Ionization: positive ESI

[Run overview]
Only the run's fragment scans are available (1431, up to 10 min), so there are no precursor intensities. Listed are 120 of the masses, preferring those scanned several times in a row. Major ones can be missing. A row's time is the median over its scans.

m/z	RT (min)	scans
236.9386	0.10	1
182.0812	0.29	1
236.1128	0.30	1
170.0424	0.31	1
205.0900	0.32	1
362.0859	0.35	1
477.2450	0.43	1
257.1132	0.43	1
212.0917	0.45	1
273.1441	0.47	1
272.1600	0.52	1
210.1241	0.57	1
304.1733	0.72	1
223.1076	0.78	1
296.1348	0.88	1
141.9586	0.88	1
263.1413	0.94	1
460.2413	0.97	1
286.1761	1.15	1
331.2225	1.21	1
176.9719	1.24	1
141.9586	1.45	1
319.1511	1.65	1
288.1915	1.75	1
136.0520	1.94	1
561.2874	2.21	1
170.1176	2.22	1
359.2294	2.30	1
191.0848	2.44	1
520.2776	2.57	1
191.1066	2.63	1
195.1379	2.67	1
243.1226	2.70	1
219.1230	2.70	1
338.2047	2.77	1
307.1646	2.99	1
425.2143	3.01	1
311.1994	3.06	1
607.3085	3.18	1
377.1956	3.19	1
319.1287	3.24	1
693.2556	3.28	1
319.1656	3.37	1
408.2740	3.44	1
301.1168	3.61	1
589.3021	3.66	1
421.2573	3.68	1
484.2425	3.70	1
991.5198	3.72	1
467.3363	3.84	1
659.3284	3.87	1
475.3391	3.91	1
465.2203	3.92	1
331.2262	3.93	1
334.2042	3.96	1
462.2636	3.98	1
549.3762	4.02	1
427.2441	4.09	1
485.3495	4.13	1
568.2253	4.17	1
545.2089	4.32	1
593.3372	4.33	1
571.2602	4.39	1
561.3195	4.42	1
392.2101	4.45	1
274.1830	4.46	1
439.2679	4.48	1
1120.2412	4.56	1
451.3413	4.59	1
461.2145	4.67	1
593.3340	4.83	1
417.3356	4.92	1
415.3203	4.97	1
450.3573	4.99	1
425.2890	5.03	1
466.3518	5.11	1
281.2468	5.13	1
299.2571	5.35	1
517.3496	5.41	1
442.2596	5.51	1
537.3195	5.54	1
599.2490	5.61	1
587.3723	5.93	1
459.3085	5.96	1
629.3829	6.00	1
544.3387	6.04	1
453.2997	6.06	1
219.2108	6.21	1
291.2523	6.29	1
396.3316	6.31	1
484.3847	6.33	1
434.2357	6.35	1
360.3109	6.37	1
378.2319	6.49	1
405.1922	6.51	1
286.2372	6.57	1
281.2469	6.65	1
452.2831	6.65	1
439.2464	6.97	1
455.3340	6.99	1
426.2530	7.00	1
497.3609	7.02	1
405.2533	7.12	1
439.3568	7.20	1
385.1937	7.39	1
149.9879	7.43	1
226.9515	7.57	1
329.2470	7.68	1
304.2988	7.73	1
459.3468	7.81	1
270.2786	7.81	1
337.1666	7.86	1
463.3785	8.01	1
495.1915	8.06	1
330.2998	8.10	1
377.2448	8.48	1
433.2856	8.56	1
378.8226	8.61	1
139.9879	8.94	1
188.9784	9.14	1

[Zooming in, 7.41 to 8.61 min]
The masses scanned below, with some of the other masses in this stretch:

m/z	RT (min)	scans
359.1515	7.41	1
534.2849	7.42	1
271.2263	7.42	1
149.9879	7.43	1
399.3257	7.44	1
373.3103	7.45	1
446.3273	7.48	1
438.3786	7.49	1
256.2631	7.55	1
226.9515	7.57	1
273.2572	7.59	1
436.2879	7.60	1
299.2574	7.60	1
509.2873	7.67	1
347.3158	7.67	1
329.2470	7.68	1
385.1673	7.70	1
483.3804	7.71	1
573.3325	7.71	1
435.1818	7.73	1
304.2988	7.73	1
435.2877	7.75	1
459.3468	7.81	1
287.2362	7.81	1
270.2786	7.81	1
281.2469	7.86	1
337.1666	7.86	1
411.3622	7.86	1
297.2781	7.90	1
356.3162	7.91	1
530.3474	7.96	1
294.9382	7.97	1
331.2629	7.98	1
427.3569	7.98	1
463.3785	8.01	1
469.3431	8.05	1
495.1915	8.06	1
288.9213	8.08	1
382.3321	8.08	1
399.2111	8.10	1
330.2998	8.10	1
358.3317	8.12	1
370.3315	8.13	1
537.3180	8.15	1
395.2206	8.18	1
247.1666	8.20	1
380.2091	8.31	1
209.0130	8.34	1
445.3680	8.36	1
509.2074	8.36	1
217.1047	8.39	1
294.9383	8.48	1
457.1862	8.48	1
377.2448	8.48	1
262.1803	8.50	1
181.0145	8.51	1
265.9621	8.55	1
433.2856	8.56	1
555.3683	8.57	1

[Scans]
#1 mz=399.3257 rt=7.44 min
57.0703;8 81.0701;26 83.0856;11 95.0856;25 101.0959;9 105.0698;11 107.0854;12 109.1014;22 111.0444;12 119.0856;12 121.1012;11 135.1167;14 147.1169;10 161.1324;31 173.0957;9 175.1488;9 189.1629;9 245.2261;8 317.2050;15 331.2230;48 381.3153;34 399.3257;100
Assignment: The ion is C27H43O2+.
Possible structures (probability):
CC1=C(C=CC2=CCCC3(C)C2CCC3C(C)CCCC(C)C)CC(O)CC1=O as [M+H]+, p=0.07
Calcitriol, C=C1C(=CC=C2CCCC3(C)C2CCC3C(C)CCCC(C)(C)O)CC(O)CC1O as [M+H-H2O]+, p=0.07
C=C1CC(O)C(=O)CC1=CC=C1CCCC2(C)C1CCC2C(C)CCCC(C)C as [M+H]+, p=0.04
Cholest-4-ene-3,6-dione, (8x,9x,14x)-, CC(C)CCCC(C)C1CCC2C3CC(=O)C4=CC(=O)CCC4(C)C3CCC12C as [M+H]+, p=0.04
CC(C)CCCC(C)C1CCC2C3CC=C4CC(=O)C(=O)CC4(C)C3CCC12C as [M+H]+, p=0.04
none of these, p=0.74
Peaks:
57.0703 C4H9+
81.0701 C6H9+
83.0856 C6H11+
95.0856 C7H11+
101.0959 C6H13O+
105.0698 C8H9+
107.0854 C8H11+
109.1014 C8H13+
111.0444 C6H7O2+
119.0856 C9H11+
121.1012 C9H13+
135.1167 C10H15+
147.1169 C11H15+
161.1324 C12H17+
173.0957 C12H13O+
175.1488 C13H19+
189.1629 C14H21+
245.2261 C18H29+
381.3153 C27H41O+
399.3257 precursor

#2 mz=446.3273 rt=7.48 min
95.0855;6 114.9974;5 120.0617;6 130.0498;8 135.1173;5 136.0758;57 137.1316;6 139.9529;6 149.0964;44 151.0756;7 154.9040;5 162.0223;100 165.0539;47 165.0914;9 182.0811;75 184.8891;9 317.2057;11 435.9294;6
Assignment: The ion is C27H44NO4+.
Peaks:
95.0855 C7H11+
130.0498 C5H8NO3+
135.1173 C10H15+
136.0758 C8H10NO+
137.1316 C10H17+
149.0964 C10H13O+
151.0756 C9H11O2+
165.0539 C9H9O3+
165.0914 C10H13O2+
182.0811 C9H12NO3+

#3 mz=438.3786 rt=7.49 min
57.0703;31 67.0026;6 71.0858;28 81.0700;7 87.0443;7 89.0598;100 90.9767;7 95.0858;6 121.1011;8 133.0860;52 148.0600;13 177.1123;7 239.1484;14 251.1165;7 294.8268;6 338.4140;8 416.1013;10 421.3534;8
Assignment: Ion C23H52NO6+, likely [M+NH4]+ of C23H48O6; structure open.
Peaks:
57.0703 C4H9+
71.0858 C5H11+
81.0700 C6H9+
87.0443 C4H7O2+
95.0858 C7H11+
121.1011 C9H13+
239.1484 C10H23O6+
421.3534 C23H49O6+

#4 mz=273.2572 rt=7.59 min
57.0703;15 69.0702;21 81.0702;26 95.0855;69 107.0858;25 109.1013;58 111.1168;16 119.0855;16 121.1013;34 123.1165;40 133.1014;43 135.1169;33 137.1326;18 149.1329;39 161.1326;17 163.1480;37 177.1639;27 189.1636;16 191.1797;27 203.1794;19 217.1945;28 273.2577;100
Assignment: The ion is C20H33+.
Peaks:
57.0703 C4H9+
69.0702 C5H9+
81.0702 C6H9+
95.0855 C7H11+
107.0858 C8H11+
109.1013 C8H13+
111.1168 C8H15+
119.0855 C9H11+
121.1013 C9H13+
123.1165 C9H15+
133.1014 C10H13+
135.1169 C10H15+
137.1326 C10H17+
149.1329 C11H17+
161.1326 C12H17+
163.1480 C12H19+
177.1639 C13H21+
189.1636 C14H21+
191.1797 C14H23+
203.1794 C15H23+
217.1945 C16H25+
273.2577 precursor

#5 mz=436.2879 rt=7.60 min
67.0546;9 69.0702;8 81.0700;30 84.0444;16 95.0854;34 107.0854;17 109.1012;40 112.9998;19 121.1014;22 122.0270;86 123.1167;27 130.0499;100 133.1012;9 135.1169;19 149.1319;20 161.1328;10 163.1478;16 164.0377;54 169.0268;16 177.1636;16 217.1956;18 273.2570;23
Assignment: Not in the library, but it fragments like a known compound (CC(=O)NC(CSCC=C(C)CCC=C(C)CCC=C(C)C)C(=O)O) offset by +68.0626 = +C5H8. Ion C25H42NO3S+, neutral C25H41NO3S. The scaffold is a hypothesis.
Peaks:
67.0546 C5H7+
69.0702 C5H9+
81.0700 C6H9+
84.0444 C4H6NO+
95.0854 C7H11+
107.0854 C8H11+
109.1012 C8H13+
121.1014 C9H13+
122.0270 C3H8NO2S+
123.1167 C9H15+
130.0499 C5H8NO3+
135.1169 C10H15+
149.1319 C11H17+
161.1328 C12H17+
163.1478 C12H19+
164.0377 C5H10NO3S+
177.1636 C13H21+
217.1956 C16H25+
273.2570 C20H33+

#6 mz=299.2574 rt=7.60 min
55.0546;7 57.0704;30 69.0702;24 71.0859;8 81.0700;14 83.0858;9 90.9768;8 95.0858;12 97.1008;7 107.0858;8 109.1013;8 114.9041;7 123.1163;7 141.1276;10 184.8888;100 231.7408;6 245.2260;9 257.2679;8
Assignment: The ion is C18H35O3+.

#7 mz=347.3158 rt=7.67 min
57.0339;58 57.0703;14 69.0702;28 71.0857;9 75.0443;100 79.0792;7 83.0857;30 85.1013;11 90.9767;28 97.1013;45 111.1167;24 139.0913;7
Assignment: Ion C20H43O4+, likely [M+H]+ of C20H42O4; structure open.
Possible structures for C20H42O4 [M+H]+ (probability):
3-(2-hydroxyheptadecoxy)propane-1,2-diol, CCCCCCCCCCCCCCCC(O)COCC(O)CO, p=0.05
1-O-(2R-methoxy-hexadecyl)-glycerol, CCCCCCCCCCCCCCC(COCC(O)CO)OC, p=0.05
none of these, p=0.90
Peaks:
57.0339 C3H5O+
57.0703 C4H9+
69.0702 C5H9+
71.0857 C5H11+
75.0443 C3H7O2+
83.0857 C6H11+
85.1013 C6H13+
97.1013 C7H13+
111.1167 C8H15+

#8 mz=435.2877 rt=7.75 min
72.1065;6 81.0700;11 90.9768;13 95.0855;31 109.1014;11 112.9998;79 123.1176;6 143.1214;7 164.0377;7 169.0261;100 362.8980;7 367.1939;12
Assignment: Ion C22H44O6P+, likely [M+H]+ of C22H43O6P; structure open.
Possible structures for C22H43O6P [M+H]+ (probability):
CCCCCCCCC=CCCCCCCC=COCC(O)COP(=O)(O)OC (in silico), p=0.15
none of these, p=0.85
Peaks:
81.0700 C6H9+
95.0855 C7H11+
109.1014 C8H13+
112.9998 CH6O4P+
123.1176 C9H15+
169.0261 C4H10O5P+

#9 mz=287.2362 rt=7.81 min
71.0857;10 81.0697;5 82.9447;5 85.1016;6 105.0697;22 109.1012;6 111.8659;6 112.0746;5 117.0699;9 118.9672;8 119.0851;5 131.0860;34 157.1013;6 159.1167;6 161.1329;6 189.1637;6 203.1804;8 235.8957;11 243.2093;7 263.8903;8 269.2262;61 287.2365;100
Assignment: The ion is C20H31O+.
Peaks:
71.0857 C5H11+
81.0697 C6H9+
85.1016 C6H13+
105.0697 C8H9+
109.1012 C8H13+
117.0699 C9H9+
119.0851 C9H11+
131.0860 C10H11+
157.1013 C12H13+
159.1167 C12H15+
161.1329 C12H17+
189.1637 C14H21+
203.1804 C15H23+
269.2262 C20H29+
287.2365 precursor

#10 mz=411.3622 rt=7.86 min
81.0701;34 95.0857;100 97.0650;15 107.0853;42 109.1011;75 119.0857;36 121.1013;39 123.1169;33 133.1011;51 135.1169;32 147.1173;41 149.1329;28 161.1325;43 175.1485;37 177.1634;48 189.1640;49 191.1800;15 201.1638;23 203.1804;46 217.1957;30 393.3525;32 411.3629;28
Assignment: The ion is C29H47O+. Class: Prenol lipids.
Peaks:
81.0701 C6H9+
95.0857 C7H11+
97.0650 C6H9O+
107.0853 C8H11+
109.1011 C8H13+
119.0857 C9H11+
121.1013 C9H13+
123.1169 C9H15+
133.1011 C10H13+
135.1169 C10H15+
147.1173 C11H15+
149.1329 C11H17+
161.1325 C12H17+
175.1485 C13H19+
177.1634 C13H21+
189.1640 C14H21+
191.1800 C14H23+
201.1638 C15H21+
203.1804 C15H23+
217.1957 C16H25+
393.3525 C29H45+
411.3629 precursor

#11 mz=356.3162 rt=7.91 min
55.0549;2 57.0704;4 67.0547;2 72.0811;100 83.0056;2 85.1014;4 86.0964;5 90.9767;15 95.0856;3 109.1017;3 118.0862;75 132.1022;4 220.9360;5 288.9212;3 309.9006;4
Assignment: Ion C21H42NO3+, likely [M+H]+ of C21H41NO3; structure open.
Peaks:
57.0704 C4H9+
72.0811 C4H10N+
85.1014 C6H13+
86.0964 C5H12N+
118.0862 C5H12NO2+

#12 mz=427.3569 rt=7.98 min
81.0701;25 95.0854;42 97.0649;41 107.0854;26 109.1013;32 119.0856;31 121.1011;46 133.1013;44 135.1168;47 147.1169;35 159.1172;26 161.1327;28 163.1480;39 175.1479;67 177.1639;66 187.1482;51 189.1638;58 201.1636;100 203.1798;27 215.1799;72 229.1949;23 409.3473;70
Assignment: The ion is C29H47O2+.
Peaks:
81.0701 C6H9+
95.0854 C7H11+
97.0649 C6H9O+
107.0854 C8H11+
109.1013 C8H13+
119.0856 C9H11+
121.1011 C9H13+
133.1013 C10H13+
135.1168 C10H15+
147.1169 C11H15+
159.1172 C12H15+
161.1327 C12H17+
163.1480 C12H19+
175.1479 C13H19+
177.1639 C13H21+
187.1482 C14H19+
189.1638 C14H21+
201.1636 C15H21+
203.1798 C15H23+
215.1799 C16H23+
229.1949 C17H25+
409.3473 C29H45O+

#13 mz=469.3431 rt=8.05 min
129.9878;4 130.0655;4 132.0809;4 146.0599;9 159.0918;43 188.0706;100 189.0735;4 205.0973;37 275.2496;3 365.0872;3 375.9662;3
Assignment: The ion is C29H45N2O3+. Class: Carboxylic acids and derivatives.
Peaks:
130.0655 C9H8N+
146.0599 C9H8NO+
159.0918 C10H11N2+
188.0706 C11H10NO2+
205.0973 C11H13N2O2+

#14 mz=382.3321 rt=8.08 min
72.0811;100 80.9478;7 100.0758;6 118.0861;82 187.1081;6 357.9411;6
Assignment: A weak lead: FA 18:1 amide of valine, C23H43NO3, [M+H]+.
Peaks:
72.0811 C4H10N+
100.0758 C5H10NO+
118.0861 C5H12NO2+

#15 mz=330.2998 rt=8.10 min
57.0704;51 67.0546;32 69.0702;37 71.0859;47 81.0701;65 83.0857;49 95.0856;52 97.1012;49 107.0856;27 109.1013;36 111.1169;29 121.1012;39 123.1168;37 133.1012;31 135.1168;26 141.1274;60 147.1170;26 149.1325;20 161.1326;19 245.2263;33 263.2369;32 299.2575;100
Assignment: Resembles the [M+NH4]+ spectrum of MG 18:2 (m/z 372.3108); the precursor differs by -C2H2O. Likely C19H36O3, observed as [M+NH4]+. The formula is firmer than the structure.
Peaks:
57.0704 C4H9+
69.0702 C5H9+
71.0859 C5H11+
81.0701 C6H9+
83.0857 C6H11+
95.0856 C7H11+
97.1012 C7H13+
107.0856 C8H11+
109.1013 C8H13+
111.1169 C8H15+
121.1012 C9H13+
123.1168 C9H15+
133.1012 C10H13+
135.1168 C10H15+
141.1274 C9H17O+
147.1170 C11H15+
149.1325 C11H17+
161.1326 C12H17+
245.2263 C18H29+
263.2369 C18H31O+

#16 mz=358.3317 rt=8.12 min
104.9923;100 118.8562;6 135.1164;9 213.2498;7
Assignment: Ion formula probably C21H44NO3+. Much of the strong signal is not assigned to this ion.

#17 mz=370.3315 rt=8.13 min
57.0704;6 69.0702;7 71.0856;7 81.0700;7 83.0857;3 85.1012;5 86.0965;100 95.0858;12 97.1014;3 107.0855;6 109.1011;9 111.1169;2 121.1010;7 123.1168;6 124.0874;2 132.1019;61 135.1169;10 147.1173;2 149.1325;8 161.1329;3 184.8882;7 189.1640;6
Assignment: Ion C22H44NO3+, likely [M+H]+ of C22H43NO3; structure open.
Peaks:
57.0704 C4H9+
69.0702 C5H9+
71.0856 C5H11+
81.0700 C6H9+
85.1012 C6H13+
86.0965 C5H12N+
95.0858 C7H11+
107.0855 C8H11+
109.1011 C8H13+
121.1010 C9H13+
123.1168 C9H15+
132.1019 C6H14NO2+
135.1169 C10H15+
149.1325 C11H17+
189.1640 C14H21+

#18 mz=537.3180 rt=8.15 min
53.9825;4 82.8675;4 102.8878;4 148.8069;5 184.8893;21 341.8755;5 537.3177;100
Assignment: Ion formula probably C31H46NaO6+. This ion alone may not settle the call.

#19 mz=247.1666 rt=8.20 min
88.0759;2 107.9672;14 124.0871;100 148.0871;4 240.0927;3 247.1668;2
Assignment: The ion is C12H19N6+.
Peaks:
124.0871 C6H10N3+
148.0871 C8H10N3+
247.1668 precursor

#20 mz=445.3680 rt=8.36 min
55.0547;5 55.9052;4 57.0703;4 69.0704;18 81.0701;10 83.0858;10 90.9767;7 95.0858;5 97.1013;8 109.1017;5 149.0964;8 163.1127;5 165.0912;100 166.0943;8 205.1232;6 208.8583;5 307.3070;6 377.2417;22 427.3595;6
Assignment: The ion is C29H49O3+. Class: Prenol lipids.
Peaks:
55.0547 C4H7+
57.0703 C4H9+
69.0704 C5H9+
81.0701 C6H9+
83.0858 C6H11+
95.0858 C7H11+
97.1013 C7H13+
109.1017 C8H13+
149.0964 C10H13O+
163.1127 C11H15O+
165.0912 C10H13O2+
205.1232 C13H17O2+
427.3595 C29H47O2+

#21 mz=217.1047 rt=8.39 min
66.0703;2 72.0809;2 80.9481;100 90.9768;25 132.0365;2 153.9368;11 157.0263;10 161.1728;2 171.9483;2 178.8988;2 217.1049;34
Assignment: Likely inorganic or metal-containing ion.

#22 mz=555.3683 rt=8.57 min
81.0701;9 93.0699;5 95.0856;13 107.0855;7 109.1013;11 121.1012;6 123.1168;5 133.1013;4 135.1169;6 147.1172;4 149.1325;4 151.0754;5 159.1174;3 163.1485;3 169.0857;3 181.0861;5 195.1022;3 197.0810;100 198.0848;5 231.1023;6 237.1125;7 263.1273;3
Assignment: The ion is C34H51O6+.
Peaks:
81.0701 C6H9+
93.0699 C7H9+
95.0856 C7H11+
107.0855 C8H11+
109.1013 C8H13+
121.1012 C9H13+
123.1168 C9H15+
135.1169 C10H15+
149.1325 C11H17+
151.0754 C9H11O2+
181.0861 C10H13O3+
197.0810 C10H13O4+
231.1023 C14H15O3+
237.1125 C13H17O4+

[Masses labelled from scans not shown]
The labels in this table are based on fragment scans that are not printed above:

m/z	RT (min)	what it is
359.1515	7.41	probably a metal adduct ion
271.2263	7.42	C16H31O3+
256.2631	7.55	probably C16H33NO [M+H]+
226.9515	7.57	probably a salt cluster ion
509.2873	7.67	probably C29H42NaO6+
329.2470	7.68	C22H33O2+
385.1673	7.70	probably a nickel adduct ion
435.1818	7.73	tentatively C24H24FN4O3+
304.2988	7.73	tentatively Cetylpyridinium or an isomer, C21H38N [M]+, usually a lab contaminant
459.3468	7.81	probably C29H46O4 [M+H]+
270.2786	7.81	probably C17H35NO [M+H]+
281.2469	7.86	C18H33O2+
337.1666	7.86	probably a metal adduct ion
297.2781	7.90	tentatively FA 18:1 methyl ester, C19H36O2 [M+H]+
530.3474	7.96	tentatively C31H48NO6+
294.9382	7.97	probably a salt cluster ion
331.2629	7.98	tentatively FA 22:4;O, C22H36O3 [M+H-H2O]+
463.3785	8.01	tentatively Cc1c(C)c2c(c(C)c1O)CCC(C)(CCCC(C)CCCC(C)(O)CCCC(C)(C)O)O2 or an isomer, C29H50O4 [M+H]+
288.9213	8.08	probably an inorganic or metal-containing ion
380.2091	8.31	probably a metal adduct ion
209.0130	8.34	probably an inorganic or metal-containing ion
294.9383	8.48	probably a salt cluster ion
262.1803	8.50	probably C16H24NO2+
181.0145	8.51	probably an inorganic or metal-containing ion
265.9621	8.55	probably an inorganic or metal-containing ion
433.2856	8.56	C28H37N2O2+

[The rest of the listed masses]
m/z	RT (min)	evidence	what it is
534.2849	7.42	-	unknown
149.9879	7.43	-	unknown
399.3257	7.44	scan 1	C27H43O2+
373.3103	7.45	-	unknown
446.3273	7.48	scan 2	C27H44NO4+
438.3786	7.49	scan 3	probably C23H48O6 [M+NH4]+
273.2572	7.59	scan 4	C20H33+
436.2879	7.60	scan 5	C25H42NO3S+
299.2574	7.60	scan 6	probably C18H35O3+
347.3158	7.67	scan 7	probably C20H42O4 [M+H]+
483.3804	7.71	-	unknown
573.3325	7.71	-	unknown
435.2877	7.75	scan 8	probably C22H43O6P [M+H]+
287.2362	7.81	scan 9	C20H31O+
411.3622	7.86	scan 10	C29H47O+
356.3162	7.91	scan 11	probably C21H41NO3 [M+H]+
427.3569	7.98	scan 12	C29H47O2+
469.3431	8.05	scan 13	C29H45N2O3+
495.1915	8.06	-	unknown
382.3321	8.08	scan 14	tentatively FA 18:1 amide of valine, C23H43NO3 [M+H]+
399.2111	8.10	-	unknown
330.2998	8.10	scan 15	probably C19H36O3 [M+NH4]+
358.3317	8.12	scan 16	tentatively C21H44NO3+ (the spectrum may be mixed)
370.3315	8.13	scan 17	probably C22H43NO3 [M+H]+
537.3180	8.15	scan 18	tentatively C31H46NaO6+
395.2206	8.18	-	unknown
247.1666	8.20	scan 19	C12H19N6+
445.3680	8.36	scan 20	C29H49O3+
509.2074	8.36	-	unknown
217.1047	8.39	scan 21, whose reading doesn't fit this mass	unknown
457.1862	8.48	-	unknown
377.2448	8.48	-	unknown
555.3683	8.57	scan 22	C34H51O6+